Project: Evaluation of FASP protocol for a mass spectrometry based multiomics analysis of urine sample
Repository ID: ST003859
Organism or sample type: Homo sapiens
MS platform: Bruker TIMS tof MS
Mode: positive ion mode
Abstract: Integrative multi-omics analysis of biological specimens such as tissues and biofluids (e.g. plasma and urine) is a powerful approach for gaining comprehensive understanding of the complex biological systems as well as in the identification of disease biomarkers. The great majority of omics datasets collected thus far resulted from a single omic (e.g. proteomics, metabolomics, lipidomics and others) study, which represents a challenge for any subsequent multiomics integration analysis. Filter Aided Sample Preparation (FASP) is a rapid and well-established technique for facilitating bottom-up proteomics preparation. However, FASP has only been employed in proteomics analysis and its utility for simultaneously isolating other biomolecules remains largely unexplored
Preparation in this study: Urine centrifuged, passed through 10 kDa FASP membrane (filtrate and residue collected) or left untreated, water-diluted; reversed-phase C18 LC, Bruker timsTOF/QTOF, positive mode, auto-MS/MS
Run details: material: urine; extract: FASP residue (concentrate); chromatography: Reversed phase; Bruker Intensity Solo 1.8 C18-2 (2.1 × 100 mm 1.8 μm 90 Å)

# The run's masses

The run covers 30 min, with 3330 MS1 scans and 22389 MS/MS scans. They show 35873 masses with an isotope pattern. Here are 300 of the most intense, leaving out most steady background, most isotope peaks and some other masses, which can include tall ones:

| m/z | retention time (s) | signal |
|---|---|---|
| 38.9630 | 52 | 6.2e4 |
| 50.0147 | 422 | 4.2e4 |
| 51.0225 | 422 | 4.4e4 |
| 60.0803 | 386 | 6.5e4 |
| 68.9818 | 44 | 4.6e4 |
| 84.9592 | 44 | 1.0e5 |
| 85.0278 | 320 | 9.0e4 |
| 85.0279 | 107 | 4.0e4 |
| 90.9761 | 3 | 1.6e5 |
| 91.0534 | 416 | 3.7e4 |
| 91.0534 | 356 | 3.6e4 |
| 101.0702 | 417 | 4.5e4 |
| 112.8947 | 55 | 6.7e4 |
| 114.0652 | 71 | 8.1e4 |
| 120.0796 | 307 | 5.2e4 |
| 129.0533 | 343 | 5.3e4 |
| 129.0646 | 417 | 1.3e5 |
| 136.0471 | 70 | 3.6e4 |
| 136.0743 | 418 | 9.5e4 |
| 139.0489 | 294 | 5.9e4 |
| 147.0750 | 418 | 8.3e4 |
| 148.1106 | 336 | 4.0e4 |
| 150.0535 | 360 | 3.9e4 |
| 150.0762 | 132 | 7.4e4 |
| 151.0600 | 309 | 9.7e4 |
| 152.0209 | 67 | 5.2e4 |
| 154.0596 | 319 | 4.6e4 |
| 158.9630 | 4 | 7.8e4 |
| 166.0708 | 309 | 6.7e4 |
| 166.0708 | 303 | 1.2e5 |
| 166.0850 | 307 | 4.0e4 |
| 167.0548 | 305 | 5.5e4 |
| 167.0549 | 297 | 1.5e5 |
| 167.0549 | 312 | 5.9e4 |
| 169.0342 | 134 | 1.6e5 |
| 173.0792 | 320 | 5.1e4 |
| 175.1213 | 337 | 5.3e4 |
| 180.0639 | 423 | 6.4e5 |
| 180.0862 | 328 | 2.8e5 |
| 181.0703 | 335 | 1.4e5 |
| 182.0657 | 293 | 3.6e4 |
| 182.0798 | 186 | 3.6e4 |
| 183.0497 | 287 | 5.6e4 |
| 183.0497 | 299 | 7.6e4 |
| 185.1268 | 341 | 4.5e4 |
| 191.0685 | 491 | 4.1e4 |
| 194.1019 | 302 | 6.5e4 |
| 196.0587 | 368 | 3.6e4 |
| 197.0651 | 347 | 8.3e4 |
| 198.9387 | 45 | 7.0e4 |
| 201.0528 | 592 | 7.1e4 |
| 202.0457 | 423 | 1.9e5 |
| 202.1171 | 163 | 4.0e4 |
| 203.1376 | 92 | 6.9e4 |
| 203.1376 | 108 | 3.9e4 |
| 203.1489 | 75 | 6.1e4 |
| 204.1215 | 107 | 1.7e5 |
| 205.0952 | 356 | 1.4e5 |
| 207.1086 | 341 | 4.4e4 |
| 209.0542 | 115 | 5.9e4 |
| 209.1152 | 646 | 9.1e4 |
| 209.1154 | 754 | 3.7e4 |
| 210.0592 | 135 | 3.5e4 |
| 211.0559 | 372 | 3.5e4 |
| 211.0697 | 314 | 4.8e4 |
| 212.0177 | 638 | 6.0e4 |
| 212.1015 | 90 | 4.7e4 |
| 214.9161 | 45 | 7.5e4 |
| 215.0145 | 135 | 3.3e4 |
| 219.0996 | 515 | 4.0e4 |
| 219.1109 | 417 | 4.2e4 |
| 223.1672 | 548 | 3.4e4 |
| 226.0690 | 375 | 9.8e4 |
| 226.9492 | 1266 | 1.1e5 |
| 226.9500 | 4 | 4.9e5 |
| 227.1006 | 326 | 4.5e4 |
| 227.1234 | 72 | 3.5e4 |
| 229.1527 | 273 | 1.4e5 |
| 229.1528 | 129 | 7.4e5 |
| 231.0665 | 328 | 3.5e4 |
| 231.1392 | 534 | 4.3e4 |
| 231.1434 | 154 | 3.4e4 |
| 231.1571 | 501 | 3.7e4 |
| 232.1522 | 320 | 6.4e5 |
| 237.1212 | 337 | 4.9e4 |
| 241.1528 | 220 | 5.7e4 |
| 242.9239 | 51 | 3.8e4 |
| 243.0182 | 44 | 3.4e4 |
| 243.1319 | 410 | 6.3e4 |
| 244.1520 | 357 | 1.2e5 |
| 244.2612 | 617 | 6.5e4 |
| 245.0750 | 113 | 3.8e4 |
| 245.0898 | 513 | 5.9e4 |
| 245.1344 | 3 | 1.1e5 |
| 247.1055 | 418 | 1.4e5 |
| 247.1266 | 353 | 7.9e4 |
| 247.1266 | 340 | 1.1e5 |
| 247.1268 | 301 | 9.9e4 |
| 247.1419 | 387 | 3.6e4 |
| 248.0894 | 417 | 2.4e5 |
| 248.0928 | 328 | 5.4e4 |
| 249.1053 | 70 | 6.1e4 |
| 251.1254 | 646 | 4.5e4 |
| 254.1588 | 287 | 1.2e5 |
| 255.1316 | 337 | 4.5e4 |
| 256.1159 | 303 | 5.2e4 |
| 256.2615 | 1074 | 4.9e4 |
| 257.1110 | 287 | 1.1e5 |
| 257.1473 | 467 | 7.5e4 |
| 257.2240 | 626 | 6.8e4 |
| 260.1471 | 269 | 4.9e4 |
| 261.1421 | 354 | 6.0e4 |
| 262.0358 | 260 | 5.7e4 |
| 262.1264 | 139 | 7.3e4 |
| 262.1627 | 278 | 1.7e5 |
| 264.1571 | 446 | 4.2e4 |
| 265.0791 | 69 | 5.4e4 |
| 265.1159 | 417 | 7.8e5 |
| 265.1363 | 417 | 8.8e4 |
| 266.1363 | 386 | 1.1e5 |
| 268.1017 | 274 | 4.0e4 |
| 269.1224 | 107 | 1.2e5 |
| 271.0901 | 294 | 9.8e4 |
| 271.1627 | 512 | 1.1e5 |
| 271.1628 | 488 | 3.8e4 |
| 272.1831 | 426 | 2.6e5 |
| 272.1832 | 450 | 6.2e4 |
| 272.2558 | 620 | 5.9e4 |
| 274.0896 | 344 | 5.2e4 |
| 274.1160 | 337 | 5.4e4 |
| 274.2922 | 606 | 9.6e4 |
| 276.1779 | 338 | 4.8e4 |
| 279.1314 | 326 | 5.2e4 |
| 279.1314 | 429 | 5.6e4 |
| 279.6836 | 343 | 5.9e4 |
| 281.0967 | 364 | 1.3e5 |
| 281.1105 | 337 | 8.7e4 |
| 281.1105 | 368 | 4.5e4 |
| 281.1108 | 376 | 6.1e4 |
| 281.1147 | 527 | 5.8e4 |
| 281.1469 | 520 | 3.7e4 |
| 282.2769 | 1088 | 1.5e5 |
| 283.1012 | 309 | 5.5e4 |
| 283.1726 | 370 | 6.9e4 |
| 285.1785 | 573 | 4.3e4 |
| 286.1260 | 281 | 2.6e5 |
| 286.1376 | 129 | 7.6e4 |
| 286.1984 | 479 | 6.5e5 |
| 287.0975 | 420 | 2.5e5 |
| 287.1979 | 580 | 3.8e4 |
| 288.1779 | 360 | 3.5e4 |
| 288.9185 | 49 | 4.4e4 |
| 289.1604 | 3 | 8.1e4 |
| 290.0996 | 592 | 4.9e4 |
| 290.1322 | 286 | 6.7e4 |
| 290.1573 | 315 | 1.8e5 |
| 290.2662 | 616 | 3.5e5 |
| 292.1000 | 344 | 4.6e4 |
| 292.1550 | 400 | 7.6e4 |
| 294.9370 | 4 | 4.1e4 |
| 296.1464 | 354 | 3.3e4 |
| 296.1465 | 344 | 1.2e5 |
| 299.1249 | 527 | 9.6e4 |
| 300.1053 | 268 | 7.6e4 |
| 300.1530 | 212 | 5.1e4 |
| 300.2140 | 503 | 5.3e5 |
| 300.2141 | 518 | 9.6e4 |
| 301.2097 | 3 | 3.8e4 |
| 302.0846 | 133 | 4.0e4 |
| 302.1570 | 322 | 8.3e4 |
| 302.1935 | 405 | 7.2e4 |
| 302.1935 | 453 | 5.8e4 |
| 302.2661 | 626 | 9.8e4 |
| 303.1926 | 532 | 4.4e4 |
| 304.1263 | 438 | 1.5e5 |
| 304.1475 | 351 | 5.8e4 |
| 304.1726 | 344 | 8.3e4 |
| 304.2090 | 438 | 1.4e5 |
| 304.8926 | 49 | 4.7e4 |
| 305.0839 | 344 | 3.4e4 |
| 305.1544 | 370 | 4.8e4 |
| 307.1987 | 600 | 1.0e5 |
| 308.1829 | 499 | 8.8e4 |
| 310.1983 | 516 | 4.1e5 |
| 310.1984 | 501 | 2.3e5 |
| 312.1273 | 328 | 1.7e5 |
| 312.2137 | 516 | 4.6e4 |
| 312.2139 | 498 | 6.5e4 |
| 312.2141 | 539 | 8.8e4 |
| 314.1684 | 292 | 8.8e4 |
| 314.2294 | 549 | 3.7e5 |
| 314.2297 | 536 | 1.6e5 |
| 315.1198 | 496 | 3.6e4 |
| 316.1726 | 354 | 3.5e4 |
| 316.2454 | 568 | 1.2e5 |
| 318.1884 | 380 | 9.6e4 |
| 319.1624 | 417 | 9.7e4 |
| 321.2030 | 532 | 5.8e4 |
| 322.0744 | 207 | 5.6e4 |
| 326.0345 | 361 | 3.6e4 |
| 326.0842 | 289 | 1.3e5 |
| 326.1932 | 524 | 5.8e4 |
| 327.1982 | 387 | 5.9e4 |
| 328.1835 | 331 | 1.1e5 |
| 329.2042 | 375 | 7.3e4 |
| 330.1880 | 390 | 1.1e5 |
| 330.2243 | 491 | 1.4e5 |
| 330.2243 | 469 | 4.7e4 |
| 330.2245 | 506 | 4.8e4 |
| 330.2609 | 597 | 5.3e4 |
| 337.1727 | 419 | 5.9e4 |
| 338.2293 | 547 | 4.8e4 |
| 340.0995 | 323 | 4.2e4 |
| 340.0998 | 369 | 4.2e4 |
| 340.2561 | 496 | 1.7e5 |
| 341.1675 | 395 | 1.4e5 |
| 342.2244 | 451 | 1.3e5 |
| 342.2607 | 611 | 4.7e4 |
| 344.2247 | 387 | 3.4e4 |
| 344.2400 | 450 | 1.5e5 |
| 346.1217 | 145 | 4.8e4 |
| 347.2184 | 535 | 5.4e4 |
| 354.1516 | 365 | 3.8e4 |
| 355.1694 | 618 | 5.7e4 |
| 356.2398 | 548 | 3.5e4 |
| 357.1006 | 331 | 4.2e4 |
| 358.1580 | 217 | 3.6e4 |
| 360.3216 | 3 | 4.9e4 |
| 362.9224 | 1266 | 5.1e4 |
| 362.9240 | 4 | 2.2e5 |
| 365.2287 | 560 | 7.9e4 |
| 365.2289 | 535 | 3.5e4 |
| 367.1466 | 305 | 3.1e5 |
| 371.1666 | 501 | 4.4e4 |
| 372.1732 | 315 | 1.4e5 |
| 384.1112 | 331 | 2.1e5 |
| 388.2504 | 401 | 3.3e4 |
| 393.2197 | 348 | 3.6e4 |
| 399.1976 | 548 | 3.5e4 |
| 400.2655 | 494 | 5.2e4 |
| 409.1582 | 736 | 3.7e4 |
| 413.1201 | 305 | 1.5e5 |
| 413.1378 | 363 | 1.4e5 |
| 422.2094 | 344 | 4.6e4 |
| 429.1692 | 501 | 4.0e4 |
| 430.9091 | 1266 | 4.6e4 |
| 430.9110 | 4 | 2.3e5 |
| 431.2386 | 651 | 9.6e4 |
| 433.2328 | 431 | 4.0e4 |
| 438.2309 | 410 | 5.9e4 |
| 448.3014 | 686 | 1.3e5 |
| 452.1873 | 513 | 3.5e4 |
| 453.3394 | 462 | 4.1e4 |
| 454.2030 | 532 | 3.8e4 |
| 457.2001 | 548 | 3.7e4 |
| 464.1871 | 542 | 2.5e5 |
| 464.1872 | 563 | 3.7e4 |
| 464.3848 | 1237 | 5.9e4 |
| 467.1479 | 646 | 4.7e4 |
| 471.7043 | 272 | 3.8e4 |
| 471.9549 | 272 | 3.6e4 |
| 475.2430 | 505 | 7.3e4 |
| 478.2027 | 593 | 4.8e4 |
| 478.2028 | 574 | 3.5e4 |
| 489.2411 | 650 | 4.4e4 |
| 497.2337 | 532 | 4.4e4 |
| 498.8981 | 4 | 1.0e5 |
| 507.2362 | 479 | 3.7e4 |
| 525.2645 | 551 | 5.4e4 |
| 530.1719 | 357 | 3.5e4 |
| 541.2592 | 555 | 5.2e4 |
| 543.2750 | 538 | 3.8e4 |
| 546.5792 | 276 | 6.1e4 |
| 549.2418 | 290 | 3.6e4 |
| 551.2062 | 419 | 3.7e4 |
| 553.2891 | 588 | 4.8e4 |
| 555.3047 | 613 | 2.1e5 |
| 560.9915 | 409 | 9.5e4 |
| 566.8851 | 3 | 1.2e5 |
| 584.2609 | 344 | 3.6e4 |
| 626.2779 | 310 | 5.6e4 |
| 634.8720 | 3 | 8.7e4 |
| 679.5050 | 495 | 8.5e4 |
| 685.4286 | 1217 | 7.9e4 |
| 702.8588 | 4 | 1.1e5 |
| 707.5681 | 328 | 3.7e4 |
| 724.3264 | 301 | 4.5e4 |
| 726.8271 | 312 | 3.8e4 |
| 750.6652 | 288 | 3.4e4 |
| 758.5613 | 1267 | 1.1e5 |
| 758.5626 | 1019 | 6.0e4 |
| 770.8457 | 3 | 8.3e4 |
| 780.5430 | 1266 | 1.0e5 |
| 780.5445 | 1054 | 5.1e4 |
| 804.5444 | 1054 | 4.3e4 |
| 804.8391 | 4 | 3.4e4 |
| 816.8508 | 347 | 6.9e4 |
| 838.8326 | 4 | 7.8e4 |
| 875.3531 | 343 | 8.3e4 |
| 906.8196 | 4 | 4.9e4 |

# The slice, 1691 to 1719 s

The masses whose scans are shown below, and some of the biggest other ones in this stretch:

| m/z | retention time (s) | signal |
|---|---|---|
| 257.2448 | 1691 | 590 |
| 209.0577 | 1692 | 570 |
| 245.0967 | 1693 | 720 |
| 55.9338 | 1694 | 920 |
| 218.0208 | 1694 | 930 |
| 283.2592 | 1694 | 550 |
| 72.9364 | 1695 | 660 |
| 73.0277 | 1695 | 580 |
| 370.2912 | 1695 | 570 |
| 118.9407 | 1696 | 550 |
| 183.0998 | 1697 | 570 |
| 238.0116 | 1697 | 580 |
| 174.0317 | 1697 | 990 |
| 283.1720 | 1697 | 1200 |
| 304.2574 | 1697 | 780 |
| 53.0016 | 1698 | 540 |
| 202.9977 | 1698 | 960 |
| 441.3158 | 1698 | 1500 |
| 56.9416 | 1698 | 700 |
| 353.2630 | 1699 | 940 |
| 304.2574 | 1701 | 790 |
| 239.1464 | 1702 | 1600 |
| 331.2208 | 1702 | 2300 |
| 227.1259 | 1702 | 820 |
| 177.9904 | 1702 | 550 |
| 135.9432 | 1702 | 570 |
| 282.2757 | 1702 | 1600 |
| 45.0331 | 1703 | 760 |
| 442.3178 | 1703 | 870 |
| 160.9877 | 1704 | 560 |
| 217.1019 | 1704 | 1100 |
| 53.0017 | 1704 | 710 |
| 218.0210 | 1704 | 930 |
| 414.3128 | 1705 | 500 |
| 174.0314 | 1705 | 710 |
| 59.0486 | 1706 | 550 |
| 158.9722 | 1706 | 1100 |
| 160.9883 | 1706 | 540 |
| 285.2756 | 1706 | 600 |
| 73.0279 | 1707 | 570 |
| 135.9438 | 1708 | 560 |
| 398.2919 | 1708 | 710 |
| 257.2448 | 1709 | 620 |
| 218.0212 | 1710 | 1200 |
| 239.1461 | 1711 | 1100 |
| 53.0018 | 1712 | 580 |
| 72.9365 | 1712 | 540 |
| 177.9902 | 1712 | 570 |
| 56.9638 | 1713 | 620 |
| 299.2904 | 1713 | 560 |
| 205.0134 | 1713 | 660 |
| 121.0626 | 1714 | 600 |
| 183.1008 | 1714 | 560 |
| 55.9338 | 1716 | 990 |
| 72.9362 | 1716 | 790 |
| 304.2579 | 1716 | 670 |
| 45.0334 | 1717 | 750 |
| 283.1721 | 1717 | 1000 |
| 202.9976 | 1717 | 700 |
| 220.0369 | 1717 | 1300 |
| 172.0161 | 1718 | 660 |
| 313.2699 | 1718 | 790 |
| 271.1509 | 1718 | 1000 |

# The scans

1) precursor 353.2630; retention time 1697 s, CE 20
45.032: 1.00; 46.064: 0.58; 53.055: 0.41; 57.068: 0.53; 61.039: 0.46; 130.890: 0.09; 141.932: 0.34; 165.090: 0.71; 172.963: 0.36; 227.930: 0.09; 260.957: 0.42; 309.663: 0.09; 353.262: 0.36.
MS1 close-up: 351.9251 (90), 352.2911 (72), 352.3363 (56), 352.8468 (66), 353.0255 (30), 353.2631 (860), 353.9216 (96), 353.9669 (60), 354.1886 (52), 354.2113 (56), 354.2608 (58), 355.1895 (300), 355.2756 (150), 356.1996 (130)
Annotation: Best ion formula, uncertain: C19H38NaO4+. Another ion of the same compound would help confirm this. Some main peaks are unassigned, so the spectrum may be mixed.

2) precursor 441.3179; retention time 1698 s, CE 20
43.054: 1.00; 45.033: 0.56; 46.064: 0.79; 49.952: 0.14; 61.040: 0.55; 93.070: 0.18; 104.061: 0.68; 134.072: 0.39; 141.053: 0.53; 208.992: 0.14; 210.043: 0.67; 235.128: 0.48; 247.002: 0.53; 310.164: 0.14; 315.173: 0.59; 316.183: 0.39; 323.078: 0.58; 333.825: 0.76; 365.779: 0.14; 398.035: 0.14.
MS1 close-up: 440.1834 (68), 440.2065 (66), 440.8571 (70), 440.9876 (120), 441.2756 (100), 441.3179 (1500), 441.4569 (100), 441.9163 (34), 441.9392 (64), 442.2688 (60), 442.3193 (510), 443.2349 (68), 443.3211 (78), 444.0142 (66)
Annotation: Best ion formula, uncertain: C25H45O6+. A better scan would help confirm this. Some main peaks are unassigned, so the spectrum may be mixed.

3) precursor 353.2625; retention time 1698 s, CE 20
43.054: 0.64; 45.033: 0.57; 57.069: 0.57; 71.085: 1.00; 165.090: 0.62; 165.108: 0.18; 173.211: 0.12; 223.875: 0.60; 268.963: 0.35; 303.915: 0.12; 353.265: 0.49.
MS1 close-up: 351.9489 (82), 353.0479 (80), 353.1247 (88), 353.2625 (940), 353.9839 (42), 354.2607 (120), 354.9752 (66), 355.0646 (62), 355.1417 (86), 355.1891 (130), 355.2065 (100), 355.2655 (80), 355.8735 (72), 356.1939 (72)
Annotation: Small ions: 71.085 C5H11+, 45.033 C2H5O+.

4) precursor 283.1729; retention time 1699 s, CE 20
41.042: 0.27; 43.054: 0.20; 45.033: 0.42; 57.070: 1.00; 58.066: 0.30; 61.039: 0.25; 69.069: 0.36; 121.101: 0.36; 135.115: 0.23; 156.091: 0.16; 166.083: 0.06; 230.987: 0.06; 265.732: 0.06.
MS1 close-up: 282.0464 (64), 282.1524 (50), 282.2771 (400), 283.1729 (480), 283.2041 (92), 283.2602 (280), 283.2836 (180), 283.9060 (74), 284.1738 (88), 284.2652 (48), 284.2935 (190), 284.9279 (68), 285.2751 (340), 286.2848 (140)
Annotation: Ion formula C12H27O7+; adduct and structure open. A better scan would help confirm this. (p = 0.93) The spectrum may be mixed.
Annotated peaks:
- 43.054 C3H7+
- 45.033 C2H5O+
- 57.070 C4H9+
- 69.069 C5H9+
- 121.101 C9H13+
- 135.115 C10H15+

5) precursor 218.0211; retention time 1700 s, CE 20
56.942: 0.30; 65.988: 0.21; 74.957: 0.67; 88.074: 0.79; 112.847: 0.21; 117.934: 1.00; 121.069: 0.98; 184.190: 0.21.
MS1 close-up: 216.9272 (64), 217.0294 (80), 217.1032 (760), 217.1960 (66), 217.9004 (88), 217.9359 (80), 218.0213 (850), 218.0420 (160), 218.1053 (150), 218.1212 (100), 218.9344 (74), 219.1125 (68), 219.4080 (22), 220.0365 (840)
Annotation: Likely inorganic or metal-containing ion. A better scan would help confirm this. (p = 0.78)

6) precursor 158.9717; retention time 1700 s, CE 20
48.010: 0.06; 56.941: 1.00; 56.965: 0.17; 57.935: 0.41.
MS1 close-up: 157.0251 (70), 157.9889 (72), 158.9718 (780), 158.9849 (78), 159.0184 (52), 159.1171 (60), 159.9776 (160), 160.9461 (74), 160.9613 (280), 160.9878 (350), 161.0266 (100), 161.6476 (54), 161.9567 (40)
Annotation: Likely inorganic or metal-containing ion. (p = 0.65)

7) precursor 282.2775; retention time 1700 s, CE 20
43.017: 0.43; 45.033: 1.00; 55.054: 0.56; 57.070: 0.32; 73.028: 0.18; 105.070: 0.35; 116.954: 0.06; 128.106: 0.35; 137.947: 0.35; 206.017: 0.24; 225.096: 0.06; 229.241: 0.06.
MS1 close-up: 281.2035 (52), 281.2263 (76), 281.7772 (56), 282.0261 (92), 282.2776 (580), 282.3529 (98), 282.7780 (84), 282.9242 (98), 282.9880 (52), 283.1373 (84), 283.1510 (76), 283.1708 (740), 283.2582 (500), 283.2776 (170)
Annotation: Ion formula C18H36NO+; adduct and structure open. A better scan would help confirm this. (p = 0.92).
Annotated peaks:
- 43.017 C2H3O+
- 45.033 C2H5O+
- 55.054 C4H7+
- 57.070 C4H9+
- 105.070 C8H9+
- 128.106 C7H14NO+

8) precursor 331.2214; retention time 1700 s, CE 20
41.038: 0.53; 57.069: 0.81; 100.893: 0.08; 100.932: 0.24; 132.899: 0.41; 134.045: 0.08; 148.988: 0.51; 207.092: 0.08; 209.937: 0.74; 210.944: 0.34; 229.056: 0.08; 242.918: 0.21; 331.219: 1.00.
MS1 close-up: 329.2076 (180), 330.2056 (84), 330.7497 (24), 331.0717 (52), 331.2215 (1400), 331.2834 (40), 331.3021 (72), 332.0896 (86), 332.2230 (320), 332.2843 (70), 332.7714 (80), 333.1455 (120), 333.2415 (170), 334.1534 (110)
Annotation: Small ions: 134.045 C5H4N5+, 41.038 C3H5+.

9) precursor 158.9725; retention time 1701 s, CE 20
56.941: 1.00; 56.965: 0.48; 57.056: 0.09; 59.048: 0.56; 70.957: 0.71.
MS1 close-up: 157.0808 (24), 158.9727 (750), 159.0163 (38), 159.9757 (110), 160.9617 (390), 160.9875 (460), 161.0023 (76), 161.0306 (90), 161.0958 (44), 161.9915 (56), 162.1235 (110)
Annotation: Likely inorganic or metal-containing ion. (p = 0.65)

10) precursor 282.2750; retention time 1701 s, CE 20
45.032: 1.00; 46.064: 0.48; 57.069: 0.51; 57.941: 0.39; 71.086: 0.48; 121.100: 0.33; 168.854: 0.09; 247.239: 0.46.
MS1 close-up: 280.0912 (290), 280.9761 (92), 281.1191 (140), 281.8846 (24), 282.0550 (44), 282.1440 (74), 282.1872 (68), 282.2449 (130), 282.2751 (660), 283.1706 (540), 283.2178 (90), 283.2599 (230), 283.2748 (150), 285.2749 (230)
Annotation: Mass differences fit H2O + NH3 to 247.239. Small ions: 57.069 C4H9+, 46.064 C2H8N+.

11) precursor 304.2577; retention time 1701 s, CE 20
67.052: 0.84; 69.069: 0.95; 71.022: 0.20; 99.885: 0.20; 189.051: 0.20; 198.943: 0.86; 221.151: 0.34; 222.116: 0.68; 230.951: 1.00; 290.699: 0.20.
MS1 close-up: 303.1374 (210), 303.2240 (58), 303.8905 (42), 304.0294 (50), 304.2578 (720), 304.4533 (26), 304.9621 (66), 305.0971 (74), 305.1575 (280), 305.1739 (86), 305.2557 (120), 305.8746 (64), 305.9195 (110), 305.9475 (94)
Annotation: Best ion formula, uncertain: C18H35NNaO+. Another ion of the same compound would help confirm this. Some main peaks are unassigned, so the spectrum may be mixed.

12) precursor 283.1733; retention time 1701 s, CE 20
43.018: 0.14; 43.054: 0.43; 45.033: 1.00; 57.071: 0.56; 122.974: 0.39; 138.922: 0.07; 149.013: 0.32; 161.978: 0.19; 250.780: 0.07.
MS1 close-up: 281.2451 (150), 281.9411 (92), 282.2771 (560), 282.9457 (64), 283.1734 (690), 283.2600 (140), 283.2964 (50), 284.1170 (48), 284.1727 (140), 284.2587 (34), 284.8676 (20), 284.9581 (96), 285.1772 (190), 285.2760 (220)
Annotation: Ion formula C12H27O7+; adduct and structure open. A better scan would help confirm this. (p = 0.92).
Annotated peaks:
- 43.018 C2H3O+
- 43.054 C3H7+
- 45.033 C2H5O+

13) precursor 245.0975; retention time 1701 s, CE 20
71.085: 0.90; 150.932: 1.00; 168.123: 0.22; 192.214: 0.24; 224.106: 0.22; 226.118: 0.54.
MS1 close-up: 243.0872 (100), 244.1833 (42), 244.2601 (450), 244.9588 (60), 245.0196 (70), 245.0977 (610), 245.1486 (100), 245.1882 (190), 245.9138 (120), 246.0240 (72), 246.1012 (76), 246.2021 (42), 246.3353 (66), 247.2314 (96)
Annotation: Small ions: 71.085 C5H11+.

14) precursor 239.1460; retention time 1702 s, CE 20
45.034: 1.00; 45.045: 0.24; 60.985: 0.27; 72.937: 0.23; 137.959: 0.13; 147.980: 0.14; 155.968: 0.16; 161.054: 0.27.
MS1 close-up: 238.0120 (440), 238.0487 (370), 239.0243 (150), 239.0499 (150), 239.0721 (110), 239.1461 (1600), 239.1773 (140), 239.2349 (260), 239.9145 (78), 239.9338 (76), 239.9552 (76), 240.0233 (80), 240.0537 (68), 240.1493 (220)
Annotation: Ion formula C10H23O6+; adduct and structure open. A better scan would help confirm this. Some main peaks are unassigned, so the spectrum may be mixed.

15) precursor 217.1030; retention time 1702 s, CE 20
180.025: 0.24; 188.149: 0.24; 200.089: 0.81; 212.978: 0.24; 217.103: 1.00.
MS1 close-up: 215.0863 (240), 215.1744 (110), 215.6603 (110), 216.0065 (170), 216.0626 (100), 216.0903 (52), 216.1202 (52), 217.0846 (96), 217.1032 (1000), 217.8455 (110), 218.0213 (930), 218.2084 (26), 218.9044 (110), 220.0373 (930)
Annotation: Likely inorganic or metal-containing ion. A better scan would help confirm this. (p = 0.69)

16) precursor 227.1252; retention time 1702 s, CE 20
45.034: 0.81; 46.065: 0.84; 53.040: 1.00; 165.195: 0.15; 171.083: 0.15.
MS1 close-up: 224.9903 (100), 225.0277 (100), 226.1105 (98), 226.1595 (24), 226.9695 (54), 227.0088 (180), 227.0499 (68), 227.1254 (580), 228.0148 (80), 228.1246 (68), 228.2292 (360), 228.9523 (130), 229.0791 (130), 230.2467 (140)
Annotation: Small ions: 46.065 C2H8N+, 45.034 C2H5O+.

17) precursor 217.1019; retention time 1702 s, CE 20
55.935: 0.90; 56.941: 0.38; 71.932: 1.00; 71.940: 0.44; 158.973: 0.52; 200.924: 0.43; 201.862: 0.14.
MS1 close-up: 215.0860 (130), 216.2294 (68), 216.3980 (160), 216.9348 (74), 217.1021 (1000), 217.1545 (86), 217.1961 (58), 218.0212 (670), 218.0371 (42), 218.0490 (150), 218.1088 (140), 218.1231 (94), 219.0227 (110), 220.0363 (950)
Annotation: Likely inorganic or metal-containing ion. A better scan would help confirm this. (p = 0.78)

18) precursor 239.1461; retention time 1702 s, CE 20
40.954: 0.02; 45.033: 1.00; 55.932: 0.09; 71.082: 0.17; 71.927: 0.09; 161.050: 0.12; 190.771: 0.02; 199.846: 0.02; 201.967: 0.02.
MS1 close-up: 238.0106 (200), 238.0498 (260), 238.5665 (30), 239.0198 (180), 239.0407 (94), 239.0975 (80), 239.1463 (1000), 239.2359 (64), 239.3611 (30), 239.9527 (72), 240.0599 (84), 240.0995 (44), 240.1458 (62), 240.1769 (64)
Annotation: Likely formula C10H22O6 ([M+H]+, ion C10H23O6+). (p = 0.86). Class: Organooxygen compounds. A better scan would help confirm this.
Annotated peaks:
- 45.033 C2H5O+
Chance of each structure for C10H22O6 [M+H]+:
- 24% pentaethylene glycol, OCCOCCOCCOCCOCCO
- 76% other

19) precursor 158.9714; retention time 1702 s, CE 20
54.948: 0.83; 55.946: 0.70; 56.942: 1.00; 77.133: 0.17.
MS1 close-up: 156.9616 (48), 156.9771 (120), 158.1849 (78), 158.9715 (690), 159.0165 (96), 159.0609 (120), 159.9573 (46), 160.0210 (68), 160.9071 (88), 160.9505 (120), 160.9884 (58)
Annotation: Probably not a sample metabolite as such: iron adduct ion, FeC4H7O3+. A better scan would help confirm this. (p = 0.89)

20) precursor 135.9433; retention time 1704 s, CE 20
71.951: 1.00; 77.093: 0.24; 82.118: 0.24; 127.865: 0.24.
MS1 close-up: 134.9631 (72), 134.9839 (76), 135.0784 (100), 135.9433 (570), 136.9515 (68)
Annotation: Likely inorganic or metal-containing ion. (p = 0.65)

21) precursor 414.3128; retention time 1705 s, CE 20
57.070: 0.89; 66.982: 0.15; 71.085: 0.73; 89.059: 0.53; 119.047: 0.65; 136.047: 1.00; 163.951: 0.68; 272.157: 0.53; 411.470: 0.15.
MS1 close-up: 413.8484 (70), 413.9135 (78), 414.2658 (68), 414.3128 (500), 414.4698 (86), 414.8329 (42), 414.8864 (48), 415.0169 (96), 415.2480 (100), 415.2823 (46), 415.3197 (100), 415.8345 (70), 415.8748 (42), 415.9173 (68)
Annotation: Small ions: 89.059 C4H9O2+, 71.085 C5H11+, 57.070 C4H9+.

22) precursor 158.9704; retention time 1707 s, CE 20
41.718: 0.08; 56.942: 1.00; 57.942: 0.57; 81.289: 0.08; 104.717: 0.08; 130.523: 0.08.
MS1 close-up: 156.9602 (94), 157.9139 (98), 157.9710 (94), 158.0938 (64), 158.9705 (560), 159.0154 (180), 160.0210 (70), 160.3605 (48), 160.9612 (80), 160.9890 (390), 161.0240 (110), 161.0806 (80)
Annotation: Likely inorganic or metal-containing ion. A better scan would help confirm this. (p = 0.71)

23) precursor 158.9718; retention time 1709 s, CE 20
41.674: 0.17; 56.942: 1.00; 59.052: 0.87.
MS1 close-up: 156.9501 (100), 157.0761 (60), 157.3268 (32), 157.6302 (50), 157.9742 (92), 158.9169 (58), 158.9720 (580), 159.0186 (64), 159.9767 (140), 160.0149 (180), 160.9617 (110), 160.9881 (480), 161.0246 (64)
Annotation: Likely inorganic or metal-containing ion. A better scan would help confirm this. (p = 0.78)

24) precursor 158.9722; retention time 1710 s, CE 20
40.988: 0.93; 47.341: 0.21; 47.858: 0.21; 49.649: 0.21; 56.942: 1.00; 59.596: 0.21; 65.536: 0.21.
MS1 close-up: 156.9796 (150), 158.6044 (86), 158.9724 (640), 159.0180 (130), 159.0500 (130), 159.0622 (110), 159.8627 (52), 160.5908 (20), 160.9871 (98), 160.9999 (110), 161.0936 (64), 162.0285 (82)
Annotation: Probably not a sample metabolite as such: iron adduct ion, FeC4H7O3+. A better scan would help confirm this. (p = 0.90)

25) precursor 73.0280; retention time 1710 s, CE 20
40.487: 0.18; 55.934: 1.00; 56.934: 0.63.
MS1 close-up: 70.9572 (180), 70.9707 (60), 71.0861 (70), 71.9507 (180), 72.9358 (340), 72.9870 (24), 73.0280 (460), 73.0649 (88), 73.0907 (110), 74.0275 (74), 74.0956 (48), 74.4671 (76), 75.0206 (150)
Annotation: Ion formula C3H5O2+; adduct and structure open. Possibly formed in the source. Some main peaks are unassigned, so the spectrum may be mixed. The spectrum may be mixed.

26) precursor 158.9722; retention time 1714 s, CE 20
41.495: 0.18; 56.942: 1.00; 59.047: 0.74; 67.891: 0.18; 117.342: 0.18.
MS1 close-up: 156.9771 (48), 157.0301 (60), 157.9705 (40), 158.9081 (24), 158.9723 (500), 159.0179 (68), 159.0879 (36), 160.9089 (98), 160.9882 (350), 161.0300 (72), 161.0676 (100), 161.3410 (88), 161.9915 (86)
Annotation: Likely inorganic or metal-containing ion. A better scan would help confirm this. (p = 0.78)

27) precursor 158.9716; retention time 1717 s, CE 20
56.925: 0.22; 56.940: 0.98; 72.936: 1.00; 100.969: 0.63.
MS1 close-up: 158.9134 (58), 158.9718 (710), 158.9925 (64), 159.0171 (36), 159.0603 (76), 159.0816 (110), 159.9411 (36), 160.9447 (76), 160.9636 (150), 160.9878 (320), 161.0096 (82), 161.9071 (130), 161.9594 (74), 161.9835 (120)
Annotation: Likely inorganic or metal-containing ion. (p = 0.65)

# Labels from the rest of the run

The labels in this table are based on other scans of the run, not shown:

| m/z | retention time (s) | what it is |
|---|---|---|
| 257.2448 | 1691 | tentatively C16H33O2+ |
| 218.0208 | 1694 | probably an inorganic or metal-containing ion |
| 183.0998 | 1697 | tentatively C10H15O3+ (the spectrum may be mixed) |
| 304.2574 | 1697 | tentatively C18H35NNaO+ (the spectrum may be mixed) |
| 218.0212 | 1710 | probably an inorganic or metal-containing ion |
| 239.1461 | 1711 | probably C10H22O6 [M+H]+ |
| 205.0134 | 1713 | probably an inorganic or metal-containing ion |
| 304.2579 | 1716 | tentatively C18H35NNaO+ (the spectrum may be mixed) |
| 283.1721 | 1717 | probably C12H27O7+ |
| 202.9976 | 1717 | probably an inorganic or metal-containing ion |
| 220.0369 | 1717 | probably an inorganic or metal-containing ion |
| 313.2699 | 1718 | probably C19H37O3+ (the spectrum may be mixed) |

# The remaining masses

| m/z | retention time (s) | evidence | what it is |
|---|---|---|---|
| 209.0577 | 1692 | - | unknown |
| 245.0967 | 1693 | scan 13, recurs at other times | unknown (perhaps background, or a peak's tail) |
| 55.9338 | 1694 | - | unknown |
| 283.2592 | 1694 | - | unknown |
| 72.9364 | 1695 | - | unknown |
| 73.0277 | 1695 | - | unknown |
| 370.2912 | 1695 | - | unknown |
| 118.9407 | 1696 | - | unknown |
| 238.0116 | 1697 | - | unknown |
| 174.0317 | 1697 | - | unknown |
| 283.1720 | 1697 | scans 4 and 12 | probably C12H27O7+ (the spectrum may be mixed) |
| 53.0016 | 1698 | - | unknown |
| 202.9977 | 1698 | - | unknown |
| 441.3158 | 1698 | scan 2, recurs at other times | tentatively C25H45O6+ (the spectrum may be mixed) (perhaps background, or a peak's tail) |
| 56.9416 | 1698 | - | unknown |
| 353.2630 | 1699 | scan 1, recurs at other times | tentatively C19H38NaO4+ (the spectrum may be mixed) (perhaps background, or a peak's tail) |
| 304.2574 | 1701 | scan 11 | tentatively C18H35NNaO+ (the spectrum may be mixed) |
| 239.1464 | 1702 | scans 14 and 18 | probably C10H22O6 [M+H]+ |
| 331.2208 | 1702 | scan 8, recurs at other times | unknown (perhaps background, or a peak's tail) |
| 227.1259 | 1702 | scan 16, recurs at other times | unknown (perhaps background, or a peak's tail) |
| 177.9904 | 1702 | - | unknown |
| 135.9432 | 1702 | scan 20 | probably an inorganic or metal-containing ion |
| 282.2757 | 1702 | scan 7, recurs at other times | probably C18H36NO+ (perhaps background, or a peak's tail) |
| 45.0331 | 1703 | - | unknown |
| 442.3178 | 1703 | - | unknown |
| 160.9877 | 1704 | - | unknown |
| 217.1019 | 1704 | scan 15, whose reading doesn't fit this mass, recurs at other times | unknown (perhaps background, or a peak's tail) |
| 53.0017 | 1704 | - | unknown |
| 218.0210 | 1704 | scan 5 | probably an inorganic or metal-containing ion |
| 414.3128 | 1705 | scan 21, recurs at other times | unknown (perhaps background, or a peak's tail) |
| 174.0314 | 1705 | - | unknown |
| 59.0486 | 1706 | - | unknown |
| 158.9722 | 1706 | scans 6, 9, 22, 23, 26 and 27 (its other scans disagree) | probably an inorganic or metal-containing ion |
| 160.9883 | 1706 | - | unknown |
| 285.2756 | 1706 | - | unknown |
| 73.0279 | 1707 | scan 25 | probably C3H5O2+ (the spectrum may be mixed) |
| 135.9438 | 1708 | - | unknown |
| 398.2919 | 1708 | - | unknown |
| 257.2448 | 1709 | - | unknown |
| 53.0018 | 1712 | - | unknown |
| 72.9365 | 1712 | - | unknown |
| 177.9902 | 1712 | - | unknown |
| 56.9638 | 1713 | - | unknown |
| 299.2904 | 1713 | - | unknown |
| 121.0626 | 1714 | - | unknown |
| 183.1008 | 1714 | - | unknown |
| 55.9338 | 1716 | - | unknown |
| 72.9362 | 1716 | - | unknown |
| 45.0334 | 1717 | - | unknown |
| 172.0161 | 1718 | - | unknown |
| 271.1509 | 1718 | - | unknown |